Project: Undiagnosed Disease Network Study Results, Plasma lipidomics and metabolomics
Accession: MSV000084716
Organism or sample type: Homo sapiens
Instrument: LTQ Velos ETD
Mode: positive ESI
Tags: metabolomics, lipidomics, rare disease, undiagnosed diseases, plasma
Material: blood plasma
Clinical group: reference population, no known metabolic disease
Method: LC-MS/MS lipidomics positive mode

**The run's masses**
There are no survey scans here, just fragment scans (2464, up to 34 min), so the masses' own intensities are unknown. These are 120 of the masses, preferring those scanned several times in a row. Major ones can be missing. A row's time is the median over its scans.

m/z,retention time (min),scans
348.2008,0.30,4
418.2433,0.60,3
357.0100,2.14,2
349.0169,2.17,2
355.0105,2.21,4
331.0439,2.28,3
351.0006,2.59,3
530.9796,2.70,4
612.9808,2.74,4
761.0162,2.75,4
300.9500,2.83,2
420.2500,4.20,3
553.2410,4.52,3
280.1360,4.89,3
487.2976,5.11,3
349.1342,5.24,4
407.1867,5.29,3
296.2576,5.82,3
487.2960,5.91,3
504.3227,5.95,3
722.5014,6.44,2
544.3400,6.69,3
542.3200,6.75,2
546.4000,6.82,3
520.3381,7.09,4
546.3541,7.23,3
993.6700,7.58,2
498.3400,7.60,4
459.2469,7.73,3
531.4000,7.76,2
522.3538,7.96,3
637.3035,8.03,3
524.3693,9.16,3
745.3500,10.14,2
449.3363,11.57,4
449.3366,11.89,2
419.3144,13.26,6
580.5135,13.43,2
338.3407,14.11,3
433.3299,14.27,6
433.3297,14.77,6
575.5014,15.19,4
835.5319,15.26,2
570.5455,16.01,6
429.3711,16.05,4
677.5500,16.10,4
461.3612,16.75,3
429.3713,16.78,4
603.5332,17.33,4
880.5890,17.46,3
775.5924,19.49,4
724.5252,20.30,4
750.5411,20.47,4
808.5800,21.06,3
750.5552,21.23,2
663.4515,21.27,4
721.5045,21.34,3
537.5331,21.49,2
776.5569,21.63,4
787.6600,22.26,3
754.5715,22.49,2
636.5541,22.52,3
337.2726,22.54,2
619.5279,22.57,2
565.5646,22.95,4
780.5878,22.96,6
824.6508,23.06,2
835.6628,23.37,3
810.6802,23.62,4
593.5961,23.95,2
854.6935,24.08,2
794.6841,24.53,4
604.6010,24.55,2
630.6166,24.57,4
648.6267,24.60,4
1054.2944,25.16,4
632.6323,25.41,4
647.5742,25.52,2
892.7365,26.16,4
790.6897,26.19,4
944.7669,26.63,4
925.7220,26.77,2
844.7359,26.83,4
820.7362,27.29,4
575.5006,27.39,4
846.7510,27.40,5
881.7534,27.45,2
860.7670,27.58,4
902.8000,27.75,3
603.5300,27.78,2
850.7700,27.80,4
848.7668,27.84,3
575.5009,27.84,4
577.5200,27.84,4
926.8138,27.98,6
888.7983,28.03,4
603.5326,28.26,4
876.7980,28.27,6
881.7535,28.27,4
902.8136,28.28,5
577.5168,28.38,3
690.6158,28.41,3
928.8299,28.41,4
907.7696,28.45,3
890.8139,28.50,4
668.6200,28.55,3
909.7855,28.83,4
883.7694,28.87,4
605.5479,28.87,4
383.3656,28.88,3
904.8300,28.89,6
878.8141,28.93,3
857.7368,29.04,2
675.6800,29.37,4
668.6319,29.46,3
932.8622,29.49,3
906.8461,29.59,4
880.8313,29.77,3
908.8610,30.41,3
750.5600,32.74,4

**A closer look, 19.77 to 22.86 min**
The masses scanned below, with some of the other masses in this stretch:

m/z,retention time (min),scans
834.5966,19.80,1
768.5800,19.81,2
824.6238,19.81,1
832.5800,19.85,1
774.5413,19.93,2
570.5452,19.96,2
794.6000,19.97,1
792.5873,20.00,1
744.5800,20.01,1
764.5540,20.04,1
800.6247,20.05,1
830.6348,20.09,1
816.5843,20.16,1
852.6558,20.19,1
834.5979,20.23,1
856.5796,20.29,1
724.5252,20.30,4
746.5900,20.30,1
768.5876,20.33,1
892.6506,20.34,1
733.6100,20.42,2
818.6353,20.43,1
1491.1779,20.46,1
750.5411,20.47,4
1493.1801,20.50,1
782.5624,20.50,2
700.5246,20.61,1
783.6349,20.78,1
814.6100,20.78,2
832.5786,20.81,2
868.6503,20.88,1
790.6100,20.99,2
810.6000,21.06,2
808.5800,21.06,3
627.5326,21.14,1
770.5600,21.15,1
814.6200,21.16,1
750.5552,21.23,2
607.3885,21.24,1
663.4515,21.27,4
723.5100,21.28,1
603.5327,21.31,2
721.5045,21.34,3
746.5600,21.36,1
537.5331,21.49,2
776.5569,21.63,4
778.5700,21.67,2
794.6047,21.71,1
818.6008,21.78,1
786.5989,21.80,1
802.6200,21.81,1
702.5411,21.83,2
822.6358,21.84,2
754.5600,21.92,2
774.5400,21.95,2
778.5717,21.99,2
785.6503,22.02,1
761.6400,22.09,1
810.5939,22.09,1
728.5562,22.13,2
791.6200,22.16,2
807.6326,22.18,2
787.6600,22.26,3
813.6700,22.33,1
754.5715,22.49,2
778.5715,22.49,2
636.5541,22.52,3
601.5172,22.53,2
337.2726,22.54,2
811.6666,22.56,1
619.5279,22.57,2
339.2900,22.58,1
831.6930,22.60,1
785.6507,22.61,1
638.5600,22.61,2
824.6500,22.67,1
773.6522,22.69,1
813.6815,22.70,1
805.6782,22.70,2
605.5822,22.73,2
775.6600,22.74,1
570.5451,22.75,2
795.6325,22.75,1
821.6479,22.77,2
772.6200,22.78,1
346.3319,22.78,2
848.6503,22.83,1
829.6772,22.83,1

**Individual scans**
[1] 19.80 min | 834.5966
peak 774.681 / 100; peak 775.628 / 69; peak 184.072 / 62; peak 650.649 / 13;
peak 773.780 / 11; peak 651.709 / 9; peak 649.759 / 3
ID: Level 3: PC 40:6 | C48H84NO8P | [M+H]+.

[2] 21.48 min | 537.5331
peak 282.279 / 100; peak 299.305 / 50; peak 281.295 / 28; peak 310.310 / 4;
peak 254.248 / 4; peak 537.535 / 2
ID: Tentatively N-[2-(hexadecanoylamino)ethyl]hexadecanamide, CCCCCCCCCCCCCCCC(=O)NCCNC(=O)CCCCCCCCCCCCCCC or a related isomer (C34H68N2O2, [M+H]+). Class: Fatty Acyls.
Peak formulas, by exact mass:
  281.295 C18H37N2+
  282.279 C18H36NO+
  299.305 C18H39N2O+
  537.535 precursor

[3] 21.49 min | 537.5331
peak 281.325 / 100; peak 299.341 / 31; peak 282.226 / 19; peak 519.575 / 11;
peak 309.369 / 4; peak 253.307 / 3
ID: Composition C34H69N2O2+; not identified further. A better scan would help confirm this. Some main peaks are unassigned, so the spectrum may be mixed.

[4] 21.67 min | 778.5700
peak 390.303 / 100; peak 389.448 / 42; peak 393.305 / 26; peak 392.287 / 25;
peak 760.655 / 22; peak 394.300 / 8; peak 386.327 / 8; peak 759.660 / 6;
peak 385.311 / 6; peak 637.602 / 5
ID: Composition C45H81NO7P+; not identified further. A better scan would help confirm this.

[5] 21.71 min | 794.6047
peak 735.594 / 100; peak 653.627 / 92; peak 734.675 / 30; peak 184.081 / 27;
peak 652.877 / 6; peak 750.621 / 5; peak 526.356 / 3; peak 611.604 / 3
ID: Tentative composition C46H85NO7P+.

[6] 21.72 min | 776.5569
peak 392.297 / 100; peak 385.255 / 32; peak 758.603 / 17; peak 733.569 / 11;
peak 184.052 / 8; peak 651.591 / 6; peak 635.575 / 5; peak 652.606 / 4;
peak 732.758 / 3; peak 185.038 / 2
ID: Tentative composition C45H79NO7P+. A better scan would help confirm this.

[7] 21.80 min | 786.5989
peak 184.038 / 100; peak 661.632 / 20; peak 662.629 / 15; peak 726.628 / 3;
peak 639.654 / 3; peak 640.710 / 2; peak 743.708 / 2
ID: Tentative composition C44H85NO8P+. Class: Glycerophospholipids. A better scan would help confirm this.
Peak formulas, by exact mass:
  184.038 C11H6NO2+

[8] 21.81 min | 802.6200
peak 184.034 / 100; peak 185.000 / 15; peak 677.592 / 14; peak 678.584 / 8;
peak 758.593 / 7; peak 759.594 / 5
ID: Composition C45H87NO8P+; not identified further. What was isolated is the M+2 isotope of that ion.

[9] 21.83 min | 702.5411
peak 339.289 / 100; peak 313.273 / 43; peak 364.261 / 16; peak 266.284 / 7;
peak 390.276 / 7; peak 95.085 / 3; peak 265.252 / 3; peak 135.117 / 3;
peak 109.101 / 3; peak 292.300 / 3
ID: Composition C39H77NO7P+; not identified further. Class: Glycerophospholipids.
Peak formulas, by exact mass:
  266.284 C18H36N+
  313.273 C19H37O3+
  339.289 C21H39O3+
  364.261 C18H39NO4P+
  390.276 C20H41NO4P+

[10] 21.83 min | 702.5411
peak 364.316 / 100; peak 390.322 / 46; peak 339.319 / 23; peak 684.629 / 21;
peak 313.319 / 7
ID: Tentative composition C39H77NO7P+. A better scan would help confirm this.

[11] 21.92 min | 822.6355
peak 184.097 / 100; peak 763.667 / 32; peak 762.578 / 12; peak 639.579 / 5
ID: Likely the lipid PC O-40:5 (C48H88NO7P, [M+H]+). A better scan would help confirm this.
Peak formulas, by exact mass:
  184.097 C9H14NO3+
  762.578 C45H81NO6P+ (C3H8O lost)

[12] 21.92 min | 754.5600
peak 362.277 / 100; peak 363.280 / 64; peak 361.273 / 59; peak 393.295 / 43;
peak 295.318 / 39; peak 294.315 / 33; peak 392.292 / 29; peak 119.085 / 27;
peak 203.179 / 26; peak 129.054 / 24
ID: By mass alone: 129.054 C6H9O3+, 119.085 C9H11+.

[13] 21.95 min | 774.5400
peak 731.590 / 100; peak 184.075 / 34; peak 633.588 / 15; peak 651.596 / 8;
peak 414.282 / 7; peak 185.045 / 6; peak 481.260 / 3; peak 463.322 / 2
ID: Tentative composition C43H78NNaO7P+. A better scan would help confirm this. Some main peaks are unassigned, so the spectrum may be mixed.

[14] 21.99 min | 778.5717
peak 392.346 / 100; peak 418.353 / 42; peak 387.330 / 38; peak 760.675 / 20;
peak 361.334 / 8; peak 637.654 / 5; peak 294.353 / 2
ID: Composition C45H81NO7P+; not identified further. A better scan would help confirm this.

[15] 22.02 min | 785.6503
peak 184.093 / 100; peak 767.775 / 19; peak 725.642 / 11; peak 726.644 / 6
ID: Tentative composition C45H90N2O6P+. A better scan would help confirm this. Some main peaks are unassigned, so the spectrum may be mixed.

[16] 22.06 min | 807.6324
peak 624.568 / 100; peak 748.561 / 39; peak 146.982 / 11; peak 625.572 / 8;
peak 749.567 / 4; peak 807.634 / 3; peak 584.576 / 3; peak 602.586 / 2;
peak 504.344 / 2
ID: Tentatively the lipid SM 40:2;O2 (C45H89N2O6P, [M+Na]+).
Peak formulas, by exact mass:
  146.982 C2H5NaO4P+
  748.561 C42H80NNaO6P+ (C3H9N lost)
  807.634 precursor

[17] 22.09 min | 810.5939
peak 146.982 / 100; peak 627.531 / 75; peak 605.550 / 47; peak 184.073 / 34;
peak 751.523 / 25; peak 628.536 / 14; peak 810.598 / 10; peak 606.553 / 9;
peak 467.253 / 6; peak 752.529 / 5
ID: Tentative composition C44H86NNaO8P+. A better scan would help confirm this.
Peak formulas, by exact mass:
  146.982 C2H5NaO4P+
  467.253 C23H41NaO6P+
  605.550 C39H73O4+
  627.531 C39H72NaO4+ (C5H14NO4P lost)
  751.523 C41H77NaO8P+ (C3H9N lost)
  810.598 precursor

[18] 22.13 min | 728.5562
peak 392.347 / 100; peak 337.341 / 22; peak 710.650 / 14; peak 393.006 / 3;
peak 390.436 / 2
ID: Composition C41H79NO7P+; not identified further. A better scan would help confirm this.

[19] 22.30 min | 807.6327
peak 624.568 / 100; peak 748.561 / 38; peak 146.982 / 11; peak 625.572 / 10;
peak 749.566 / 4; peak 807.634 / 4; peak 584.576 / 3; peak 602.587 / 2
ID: Tentatively the lipid SM 40:2;O2 (C45H89N2O6P, [M+Na]+).
Peak formulas, by exact mass:
  146.982 C2H5NaO4P+
  748.561 C42H80NNaO6P+ (C3H9N lost)
  807.634 precursor

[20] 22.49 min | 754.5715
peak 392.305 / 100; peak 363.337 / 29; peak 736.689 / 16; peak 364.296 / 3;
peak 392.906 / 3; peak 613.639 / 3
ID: Composition C43H81NO7P+; not identified further. A better scan would help confirm this.

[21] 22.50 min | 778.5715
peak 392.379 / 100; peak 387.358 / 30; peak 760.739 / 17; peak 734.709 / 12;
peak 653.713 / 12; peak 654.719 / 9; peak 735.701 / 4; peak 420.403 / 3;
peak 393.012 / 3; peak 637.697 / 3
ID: Composition C45H81NO7P+; not identified further. A better scan would help confirm this. Some main peaks are unassigned, so the spectrum may be mixed.

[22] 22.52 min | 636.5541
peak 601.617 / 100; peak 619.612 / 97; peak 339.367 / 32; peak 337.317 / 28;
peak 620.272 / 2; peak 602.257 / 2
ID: Tentative composition C39H74NO5+. A better scan would help confirm this. Some main peaks are unassigned, so the spectrum may be mixed.

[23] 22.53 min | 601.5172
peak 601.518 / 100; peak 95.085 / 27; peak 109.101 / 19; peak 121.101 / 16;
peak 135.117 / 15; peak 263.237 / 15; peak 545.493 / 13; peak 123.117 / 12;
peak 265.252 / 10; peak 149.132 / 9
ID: Tentative composition C39H69O4+.
Peak formulas, by exact mass:
  95.085 C7H11+
  109.101 C8H13+
  121.101 C9H13+
  123.117 C9H15+
  135.117 C10H15+
  149.132 C11H17+
  263.237 C18H31O+
  265.252 C18H33O+
  545.493 C36H65O3+ (C3H4O lost)
  601.518 precursor

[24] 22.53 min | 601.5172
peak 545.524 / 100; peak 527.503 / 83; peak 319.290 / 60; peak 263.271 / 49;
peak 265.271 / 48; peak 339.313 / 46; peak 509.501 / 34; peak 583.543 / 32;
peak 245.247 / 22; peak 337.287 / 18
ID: Tentative composition C39H69O4+. A better scan would help confirm this.

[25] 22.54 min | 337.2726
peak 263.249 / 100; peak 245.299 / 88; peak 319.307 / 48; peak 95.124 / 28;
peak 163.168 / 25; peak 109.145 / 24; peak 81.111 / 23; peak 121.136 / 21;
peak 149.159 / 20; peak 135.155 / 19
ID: Tentative composition C21H37O3+. A better scan would help confirm this. Some main peaks are unassigned, so the spectrum may be mixed.

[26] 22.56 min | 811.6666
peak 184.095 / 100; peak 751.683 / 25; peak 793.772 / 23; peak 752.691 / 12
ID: Tentative composition C47H92N2O6P+. A better scan would help confirm this.

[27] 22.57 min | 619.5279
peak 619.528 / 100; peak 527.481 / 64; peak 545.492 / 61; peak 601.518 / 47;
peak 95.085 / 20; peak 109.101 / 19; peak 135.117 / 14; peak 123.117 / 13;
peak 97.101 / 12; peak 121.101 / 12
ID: Likely formula C39H70O5 ([M+H]+, ion C39H71O5+).
Peak formulas, by exact mass:
  95.085 C7H11+
  97.101 C7H13+
  109.101 C8H13+
  121.101 C9H13+
  123.117 C9H15+
  135.117 C10H15+
  527.481 C36H63O2+ (C3H8O3 lost)
  545.492 C36H65O3+ (C3H6O2 lost)
  601.518 C39H69O4+ (H2O lost)
  619.528 precursor

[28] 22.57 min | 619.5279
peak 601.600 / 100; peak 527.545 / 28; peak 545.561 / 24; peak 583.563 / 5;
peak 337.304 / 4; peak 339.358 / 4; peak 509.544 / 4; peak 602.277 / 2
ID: Reads as inorganic or metal-containing ion.

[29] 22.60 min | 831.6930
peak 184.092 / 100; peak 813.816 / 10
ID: Tentative composition C47H96N2O7P+. A better scan would help confirm this.

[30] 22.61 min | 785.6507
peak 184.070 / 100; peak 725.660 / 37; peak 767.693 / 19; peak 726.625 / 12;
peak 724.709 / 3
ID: Tentative composition C45H90N2O6P+.

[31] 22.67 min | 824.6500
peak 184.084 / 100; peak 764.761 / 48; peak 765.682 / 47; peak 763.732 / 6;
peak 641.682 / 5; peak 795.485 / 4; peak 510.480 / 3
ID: Tentative composition C48H91NO7P+. A better scan would help confirm this.

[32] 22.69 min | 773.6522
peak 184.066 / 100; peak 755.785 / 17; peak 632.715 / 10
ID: Tentative composition C44H90N2O6P+. A better scan would help confirm this.

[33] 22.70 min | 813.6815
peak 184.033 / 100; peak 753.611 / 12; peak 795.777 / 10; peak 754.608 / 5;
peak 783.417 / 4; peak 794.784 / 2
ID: Tentative composition C47H94N2O6P+. Some main peaks are unassigned, so the spectrum may be mixed.

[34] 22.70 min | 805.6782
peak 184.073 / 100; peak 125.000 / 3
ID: Tentative composition C45H94N2O7P+.
Peak formulas, by exact mass:
  184.073 C5H15NO4P+

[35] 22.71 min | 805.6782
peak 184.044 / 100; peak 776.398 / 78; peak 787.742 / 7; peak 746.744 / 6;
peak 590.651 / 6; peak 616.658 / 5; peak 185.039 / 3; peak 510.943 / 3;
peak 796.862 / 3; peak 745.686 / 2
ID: Tentative composition C45H94N2O7P+. A better scan would help confirm this.

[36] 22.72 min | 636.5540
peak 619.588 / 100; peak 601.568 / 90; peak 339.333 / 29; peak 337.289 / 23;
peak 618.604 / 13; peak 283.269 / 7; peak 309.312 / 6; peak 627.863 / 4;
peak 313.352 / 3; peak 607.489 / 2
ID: Comes out with scan 27, and together they fit one molecule, C39H70O5, as [M+H]+ there and [M+NH4]+ here. Without that clue: Reads as inorganic or metal-containing ion.

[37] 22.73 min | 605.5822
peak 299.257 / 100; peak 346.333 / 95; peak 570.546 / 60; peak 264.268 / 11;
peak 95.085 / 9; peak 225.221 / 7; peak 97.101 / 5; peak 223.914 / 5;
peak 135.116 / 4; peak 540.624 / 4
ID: Neutral losses: H2O + NH3 to 570.546. By mass alone: 97.101 C7H13+, 95.085 C7H11+.

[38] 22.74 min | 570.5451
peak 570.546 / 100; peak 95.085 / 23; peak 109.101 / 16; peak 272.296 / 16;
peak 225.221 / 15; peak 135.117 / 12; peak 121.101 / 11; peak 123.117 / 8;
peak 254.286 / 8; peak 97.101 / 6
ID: Tentative composition C35H72NO4+. A better scan would help confirm this.
Peak formulas, by exact mass:
  95.085 C7H11+
  97.101 C7H13+
  109.101 C8H13+
  121.101 C9H13+
  123.117 C9H15+
  135.117 C10H15+
  225.221 C15H29O+
  570.546 precursor

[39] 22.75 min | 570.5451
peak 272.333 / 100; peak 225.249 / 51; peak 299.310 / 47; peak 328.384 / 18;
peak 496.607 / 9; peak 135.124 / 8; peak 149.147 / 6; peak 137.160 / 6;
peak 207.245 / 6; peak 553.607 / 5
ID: Tentative composition C35H72NO4+. A better scan would help confirm this.

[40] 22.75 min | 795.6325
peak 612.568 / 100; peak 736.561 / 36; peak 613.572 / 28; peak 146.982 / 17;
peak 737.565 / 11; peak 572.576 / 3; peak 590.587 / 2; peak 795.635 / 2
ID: Likely formula C44H89N2O6P ([M+Na]+, ion C44H89N2NaO6P+). Class: Sphingolipids.
Peak formulas, by exact mass:
  146.982 C2H5NaO4P+
  736.561 C41H80NNaO6P+ (C3H9N lost)
  795.635 precursor

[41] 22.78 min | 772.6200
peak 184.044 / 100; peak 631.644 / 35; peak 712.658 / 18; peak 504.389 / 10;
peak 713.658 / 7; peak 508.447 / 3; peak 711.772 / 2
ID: Tentative composition C44H87NO7P+. Class: Glycerophospholipids. A better scan would help confirm this.

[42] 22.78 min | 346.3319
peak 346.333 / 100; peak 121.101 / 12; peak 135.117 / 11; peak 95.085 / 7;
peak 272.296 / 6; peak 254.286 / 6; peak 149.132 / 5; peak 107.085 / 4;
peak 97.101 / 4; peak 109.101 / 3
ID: By mass alone: 135.117 C10H15+, 121.101 C9H13+, 109.101 C8H13+, 107.085 C8H11+, 97.101 C7H13+, 95.085 C7H11+.

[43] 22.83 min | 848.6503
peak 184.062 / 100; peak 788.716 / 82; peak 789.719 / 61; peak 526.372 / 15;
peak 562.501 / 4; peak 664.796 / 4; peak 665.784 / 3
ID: Tentative composition C50H91NO7P+. A better scan would help confirm this.

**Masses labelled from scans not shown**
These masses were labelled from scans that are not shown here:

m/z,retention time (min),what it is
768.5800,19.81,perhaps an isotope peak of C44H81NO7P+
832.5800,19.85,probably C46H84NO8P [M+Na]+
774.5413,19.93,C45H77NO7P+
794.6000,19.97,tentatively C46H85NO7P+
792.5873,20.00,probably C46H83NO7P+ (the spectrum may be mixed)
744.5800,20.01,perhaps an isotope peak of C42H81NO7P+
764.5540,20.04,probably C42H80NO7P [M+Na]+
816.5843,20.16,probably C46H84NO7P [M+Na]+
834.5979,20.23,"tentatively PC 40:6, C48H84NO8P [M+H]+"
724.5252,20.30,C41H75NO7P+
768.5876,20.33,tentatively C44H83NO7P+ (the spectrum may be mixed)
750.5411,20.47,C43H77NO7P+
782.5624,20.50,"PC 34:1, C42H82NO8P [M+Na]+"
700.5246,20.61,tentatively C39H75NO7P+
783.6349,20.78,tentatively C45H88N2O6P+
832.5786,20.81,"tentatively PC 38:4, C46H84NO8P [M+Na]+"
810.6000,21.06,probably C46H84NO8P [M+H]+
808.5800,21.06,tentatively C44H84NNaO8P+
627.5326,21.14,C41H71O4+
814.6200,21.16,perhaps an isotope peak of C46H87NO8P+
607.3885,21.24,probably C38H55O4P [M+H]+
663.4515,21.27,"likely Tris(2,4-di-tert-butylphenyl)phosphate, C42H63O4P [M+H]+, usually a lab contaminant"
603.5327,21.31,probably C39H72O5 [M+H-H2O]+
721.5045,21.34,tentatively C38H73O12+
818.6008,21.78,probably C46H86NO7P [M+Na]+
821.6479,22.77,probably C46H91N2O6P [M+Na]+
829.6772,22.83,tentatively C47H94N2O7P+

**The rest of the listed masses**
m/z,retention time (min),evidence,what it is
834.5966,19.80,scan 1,"PC 40:6, C48H84NO8P [M+H]+"
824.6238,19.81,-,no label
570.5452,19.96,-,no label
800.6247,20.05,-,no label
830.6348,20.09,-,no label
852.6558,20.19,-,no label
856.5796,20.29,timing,probably [M+Na]+ of the molecule that gives 834.5979 (tentatively PC 40:6)
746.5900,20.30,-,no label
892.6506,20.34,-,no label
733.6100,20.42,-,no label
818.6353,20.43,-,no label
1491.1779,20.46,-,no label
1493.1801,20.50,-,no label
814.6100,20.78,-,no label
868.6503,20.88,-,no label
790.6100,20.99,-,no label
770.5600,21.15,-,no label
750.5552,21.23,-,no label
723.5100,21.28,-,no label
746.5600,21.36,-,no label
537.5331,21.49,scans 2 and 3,"tentatively N-[2-(hexadecanoylamino)ethyl]hexadecanamide or an isomer, C34H68N2O2 [M+H]+, usually a lab contaminant"
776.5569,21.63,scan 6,tentatively C45H79NO7P+
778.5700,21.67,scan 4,probably C45H81NO7P+
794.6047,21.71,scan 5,tentatively C46H85NO7P+
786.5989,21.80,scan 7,tentatively C44H85NO8P+
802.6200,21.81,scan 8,perhaps an isotope peak of C45H87NO8P+
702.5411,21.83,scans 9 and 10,C39H77NO7P+
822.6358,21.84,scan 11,"likely PC O-40:5, C48H88NO7P [M+H]+"
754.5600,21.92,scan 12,no label
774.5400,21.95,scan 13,tentatively C43H78NNaO7P+ (the spectrum may be mixed)
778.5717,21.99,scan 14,probably C45H81NO7P+
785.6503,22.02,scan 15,tentatively C45H90N2O6P+ (the spectrum may be mixed)
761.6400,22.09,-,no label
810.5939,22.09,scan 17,tentatively C44H86NNaO8P+
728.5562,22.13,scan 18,probably C41H79NO7P+
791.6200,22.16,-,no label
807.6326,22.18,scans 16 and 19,"tentatively SM 40:2;O2, C45H89N2O6P [M+Na]+"
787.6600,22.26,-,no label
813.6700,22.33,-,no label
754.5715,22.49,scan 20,probably C43H81NO7P+
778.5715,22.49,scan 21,probably C45H81NO7P+ (the spectrum may be mixed)
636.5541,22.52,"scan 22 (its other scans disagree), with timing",probably [M+NH4]+ of the molecule that gives 619.5279 (C39H70O5)
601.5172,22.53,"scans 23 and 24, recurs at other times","tentatively C39H69O4+ (perhaps background, or a peak's tail)"
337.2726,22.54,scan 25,tentatively C21H37O3+ (the spectrum may be mixed)
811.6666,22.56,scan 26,tentatively C47H92N2O6P+
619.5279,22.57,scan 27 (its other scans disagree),probably C39H70O5 [M+H]+
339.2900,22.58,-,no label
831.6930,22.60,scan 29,tentatively C47H96N2O7P+
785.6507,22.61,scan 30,tentatively C45H90N2O6P+
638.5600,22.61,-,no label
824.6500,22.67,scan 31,tentatively C48H91NO7P+
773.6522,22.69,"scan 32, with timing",probably [M+H]+ of the molecule that gives 795.6325 (C44H89N2O6P)
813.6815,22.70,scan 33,tentatively C47H94N2O6P+ (the spectrum may be mixed)
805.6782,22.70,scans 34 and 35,tentatively C45H94N2O7P+
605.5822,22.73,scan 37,no label
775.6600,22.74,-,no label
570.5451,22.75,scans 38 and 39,tentatively C35H72NO4+
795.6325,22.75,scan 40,probably C44H89N2O6P [M+Na]+
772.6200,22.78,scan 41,tentatively C44H87NO7P+
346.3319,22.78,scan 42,no label
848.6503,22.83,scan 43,tentatively C50H91NO7P+

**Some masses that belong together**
- At 20.23 min, 2 masses probably come from one molecule, tentatively PC 40:6 (C48H84NO8P): 834.5979 [M+H]+ and 856.5796 [M+Na]+.
- At 22.57 min, 2 masses probably come from one molecule, C39H70O5: 619.5279 [M+H]+ and 636.5541 [M+NH4]+.
- At 22.75 min, 2 masses probably come from one molecule, C44H89N2O6P: 795.6325 [M+Na]+ and 773.6522 [M+H]+.